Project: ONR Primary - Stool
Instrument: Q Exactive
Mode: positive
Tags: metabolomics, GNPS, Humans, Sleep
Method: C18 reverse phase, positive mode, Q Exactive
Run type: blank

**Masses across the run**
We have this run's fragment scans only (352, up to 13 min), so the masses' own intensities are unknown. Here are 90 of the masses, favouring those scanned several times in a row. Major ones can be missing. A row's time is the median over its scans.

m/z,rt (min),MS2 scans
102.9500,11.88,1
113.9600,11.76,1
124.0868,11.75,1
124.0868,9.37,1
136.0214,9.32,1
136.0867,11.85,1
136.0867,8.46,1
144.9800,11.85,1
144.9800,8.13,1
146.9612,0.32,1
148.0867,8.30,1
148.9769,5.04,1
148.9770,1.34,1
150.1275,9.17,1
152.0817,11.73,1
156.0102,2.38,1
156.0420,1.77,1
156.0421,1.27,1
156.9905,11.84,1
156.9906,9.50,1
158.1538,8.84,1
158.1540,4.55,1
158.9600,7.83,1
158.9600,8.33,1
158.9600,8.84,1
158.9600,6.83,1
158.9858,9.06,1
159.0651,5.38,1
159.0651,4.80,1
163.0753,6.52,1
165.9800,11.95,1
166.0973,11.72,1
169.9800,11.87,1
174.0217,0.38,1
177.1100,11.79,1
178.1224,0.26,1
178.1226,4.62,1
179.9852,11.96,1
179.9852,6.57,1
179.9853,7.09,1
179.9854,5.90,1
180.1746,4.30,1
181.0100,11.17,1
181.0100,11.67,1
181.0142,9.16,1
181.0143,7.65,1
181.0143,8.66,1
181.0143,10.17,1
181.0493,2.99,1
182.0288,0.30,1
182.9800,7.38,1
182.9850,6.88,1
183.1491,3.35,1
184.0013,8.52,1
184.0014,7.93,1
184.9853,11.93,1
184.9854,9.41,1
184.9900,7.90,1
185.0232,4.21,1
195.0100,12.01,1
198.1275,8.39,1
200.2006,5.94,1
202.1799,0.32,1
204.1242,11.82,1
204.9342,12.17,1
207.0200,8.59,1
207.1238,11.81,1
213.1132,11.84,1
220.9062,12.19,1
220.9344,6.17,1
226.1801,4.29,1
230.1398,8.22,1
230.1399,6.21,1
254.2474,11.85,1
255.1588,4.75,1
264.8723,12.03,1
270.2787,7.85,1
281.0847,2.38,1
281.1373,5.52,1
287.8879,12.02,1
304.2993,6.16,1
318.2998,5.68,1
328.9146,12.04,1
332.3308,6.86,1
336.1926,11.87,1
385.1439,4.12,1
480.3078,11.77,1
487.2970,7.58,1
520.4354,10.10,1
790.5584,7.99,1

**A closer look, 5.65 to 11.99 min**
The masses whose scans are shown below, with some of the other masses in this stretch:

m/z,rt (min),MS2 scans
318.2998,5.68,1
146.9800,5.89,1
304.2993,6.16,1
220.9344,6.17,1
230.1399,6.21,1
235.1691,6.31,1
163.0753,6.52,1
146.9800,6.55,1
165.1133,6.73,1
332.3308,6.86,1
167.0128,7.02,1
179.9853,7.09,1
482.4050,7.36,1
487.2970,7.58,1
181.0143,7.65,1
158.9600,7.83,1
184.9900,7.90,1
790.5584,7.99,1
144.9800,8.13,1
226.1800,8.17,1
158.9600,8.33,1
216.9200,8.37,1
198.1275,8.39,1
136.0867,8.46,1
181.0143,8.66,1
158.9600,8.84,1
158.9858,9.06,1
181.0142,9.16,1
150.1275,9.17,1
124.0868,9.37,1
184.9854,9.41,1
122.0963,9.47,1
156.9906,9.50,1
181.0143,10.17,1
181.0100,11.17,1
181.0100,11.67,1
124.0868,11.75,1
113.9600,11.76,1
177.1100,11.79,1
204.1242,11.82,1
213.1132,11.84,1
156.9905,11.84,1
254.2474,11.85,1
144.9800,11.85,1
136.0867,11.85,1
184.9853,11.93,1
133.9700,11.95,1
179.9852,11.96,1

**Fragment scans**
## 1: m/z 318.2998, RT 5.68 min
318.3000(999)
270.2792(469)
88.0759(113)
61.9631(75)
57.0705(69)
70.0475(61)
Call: Likely formula C18H39NO3 ([M+H]+, ion C18H40NO3+).
Possible structures (probability): 2-hydroxyoctadecanoate, CCCCCCCCCCCCCCCCC(O)C(=O)O as [M+NH4]+, p=15% | N,N-bis(2-hydroxyethyl)tetradecan-1-amine oxide, CCCCCCCCCCCCCC[N+]([O-])(CCO)CCO as [M+H]+, p=3% | none of these, p=82%
Assigned peaks: 57.0705 C4H9+ | 88.0759 C4H10NO+ | 270.2792 C17H36NO+ loss of CH4O2 | 318.3000 C18H40NO3+ (precursor)

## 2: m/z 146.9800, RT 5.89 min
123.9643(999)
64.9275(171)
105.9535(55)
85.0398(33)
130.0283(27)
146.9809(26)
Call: Likely inorganic or metal-containing ion.

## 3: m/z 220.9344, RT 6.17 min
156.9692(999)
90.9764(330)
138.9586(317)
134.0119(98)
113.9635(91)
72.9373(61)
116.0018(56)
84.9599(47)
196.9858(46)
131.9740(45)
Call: Likely inorganic or metal-containing ion.

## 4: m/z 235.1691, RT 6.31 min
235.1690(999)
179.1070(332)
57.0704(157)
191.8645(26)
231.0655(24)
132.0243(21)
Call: Likely formula C15H22O2 ([M+H]+, ion C15H23O2+).
Possible structures for C15H22O2 [M+H]+ (probability): 3,5-Ditert-butyl-4-hydroxybenzaldehyde, CC(C)(C)c1cc(C=O)cc(C(C)(C)C)c1O, p=36% | 3,5-Di-tert-butylsalicylaldehyde, CC(C)(C)c1cc(C=O)c(O)c(C(C)(C)C)c1, p=4% | butyl 3-tert-butylbenzoate, CCCCOC(=O)c1cccc(C(C)(C)C)c1, p=3% | none of these, p=57%
Assigned peaks: 57.0704 C4H9+ | 179.1070 C11H15O2+ loss of C4H8 | 235.1690 C15H23O2+ (precursor)

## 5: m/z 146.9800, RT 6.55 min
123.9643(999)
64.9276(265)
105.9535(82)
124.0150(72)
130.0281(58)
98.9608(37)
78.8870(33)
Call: Reads as magnesium adduct ion (MgC2H4N2O2Cl+).

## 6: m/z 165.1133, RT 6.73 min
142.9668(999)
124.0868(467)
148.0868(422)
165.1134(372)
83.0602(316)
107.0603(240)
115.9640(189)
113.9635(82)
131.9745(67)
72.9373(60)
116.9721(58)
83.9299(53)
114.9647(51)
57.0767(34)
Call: Ion formula probably C8H13N4+.
Assigned peaks: 83.0602 C4H7N2+ loss of C4H6N2 | 107.0603 C6H7N2+ loss of C2H6N2 | 124.0868 C6H10N3+ loss of C2H3N | 148.0868 C8H10N3+ loss of NH3 | 165.1134 C8H13N4+ (precursor)

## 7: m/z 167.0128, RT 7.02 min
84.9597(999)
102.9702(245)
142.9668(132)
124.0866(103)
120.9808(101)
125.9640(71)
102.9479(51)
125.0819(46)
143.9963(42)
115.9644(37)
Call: Likely inorganic or metal-containing ion.

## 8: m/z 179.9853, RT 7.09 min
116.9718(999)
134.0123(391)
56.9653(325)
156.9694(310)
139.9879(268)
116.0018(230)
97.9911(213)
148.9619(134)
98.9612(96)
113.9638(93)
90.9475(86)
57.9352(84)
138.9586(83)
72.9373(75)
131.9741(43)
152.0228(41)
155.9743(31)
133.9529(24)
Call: Likely inorganic or metal-containing ion.

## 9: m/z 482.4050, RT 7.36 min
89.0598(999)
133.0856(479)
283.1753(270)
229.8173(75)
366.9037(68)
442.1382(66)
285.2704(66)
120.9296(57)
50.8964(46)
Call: Likely formula C25H52O7 ([M+NH4]+, ion C25H56NO7+).
Possible structures for C25H52O7 [M+NH4]+ (probability): CCCCCCCCCCCCCOCCOCCOCCOCCOCCOCCO, p=28% | CCCCCCCCCCCC(C)OCCOCCOCCOCCOCCOCCO (in silico), p=6% | none of these, p=66%
Assigned peaks: 283.1753 C12H27O7+

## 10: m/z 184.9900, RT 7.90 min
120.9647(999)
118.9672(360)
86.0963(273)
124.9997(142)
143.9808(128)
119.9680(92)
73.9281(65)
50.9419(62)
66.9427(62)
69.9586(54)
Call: Likely inorganic or metal-containing ion.

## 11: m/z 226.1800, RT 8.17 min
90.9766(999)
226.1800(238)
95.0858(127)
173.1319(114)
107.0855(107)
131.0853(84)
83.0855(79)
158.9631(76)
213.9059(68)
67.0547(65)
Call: Ion formula probably C13H24NO2+. Some main peaks are unassigned, so the spectrum may be mixed.

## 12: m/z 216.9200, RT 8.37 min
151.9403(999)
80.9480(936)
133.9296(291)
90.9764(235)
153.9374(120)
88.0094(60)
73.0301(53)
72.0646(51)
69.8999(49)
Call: Likely inorganic or metal-containing ion.

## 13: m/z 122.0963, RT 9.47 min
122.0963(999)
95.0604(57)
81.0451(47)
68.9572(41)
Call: Ion formula C8H12N+; adduct and structure open.

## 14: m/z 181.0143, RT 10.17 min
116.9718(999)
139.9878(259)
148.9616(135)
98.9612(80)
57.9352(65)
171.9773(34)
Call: Likely inorganic or metal-containing ion.

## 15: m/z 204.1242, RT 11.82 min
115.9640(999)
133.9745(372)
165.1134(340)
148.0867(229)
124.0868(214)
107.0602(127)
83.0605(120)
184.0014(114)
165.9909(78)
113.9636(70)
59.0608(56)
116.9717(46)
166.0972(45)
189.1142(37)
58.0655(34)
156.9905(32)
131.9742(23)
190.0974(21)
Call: No annotation.

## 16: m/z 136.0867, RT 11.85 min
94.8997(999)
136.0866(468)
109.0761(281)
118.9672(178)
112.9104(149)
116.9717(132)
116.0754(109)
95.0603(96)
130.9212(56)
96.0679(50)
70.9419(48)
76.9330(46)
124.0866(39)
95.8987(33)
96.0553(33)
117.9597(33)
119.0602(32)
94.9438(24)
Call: Ion formula probably C7H10N3+. Some main peaks are unassigned, so the spectrum may be mixed.

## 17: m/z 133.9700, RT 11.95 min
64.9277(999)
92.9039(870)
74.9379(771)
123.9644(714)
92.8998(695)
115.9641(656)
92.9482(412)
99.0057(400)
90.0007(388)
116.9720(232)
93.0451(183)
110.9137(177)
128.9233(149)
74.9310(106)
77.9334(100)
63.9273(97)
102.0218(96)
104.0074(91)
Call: Likely inorganic or metal-containing ion.

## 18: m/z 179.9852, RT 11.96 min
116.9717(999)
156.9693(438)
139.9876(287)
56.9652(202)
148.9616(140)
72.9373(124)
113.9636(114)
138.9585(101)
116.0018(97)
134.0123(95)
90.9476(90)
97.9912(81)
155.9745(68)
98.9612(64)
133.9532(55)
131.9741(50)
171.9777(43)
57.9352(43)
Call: Reads as iron adduct ion (FeC5H6N3O+).

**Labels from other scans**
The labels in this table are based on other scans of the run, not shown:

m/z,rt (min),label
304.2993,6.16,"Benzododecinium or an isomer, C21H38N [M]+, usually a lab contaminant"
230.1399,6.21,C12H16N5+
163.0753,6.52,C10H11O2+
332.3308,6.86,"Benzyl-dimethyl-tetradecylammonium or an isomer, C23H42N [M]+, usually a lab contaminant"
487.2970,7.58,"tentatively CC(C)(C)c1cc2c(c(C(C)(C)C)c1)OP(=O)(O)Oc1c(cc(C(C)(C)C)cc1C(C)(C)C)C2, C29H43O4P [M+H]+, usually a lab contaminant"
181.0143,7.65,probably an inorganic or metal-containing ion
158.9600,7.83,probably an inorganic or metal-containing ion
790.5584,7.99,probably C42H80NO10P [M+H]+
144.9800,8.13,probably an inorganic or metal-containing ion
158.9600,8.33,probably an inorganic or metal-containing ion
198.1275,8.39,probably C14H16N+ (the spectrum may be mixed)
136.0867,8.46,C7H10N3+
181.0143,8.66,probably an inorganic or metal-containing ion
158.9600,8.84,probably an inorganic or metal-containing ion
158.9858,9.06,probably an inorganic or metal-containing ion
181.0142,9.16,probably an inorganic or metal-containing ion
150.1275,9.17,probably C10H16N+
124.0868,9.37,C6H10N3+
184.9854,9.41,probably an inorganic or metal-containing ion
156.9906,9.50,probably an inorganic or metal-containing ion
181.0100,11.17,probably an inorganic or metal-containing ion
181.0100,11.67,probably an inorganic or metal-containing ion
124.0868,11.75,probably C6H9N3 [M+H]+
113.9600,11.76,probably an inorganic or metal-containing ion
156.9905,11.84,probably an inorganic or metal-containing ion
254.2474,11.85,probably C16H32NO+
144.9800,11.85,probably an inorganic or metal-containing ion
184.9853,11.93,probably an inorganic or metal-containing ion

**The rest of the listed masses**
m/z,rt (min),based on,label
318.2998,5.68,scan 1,probably C18H39NO3 [M+H]+
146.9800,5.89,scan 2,probably an inorganic or metal-containing ion
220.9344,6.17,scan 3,probably an inorganic or metal-containing ion
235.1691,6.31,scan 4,probably C15H22O2 [M+H]+
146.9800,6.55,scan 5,probably a magnesium adduct ion
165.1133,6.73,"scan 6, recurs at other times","tentatively C8H13N4+ (perhaps background, or a peak's tail)"
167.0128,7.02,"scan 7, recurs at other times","probably an inorganic or metal-containing ion (perhaps background, or a peak's tail)"
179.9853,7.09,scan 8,probably an inorganic or metal-containing ion
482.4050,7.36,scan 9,probably C25H52O7 [M+NH4]+
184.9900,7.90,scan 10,probably an inorganic or metal-containing ion
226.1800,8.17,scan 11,tentatively C13H24NO2+ (the spectrum may be mixed)
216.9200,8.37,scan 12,probably an inorganic or metal-containing ion
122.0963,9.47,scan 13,probably C8H12N+
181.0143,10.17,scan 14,probably an inorganic or metal-containing ion
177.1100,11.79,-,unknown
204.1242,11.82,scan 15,unknown
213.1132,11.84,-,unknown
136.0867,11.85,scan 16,tentatively C7H10N3+ (the spectrum may be mixed)
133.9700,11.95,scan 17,probably an inorganic or metal-containing ion
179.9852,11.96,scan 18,probably an iron adduct ion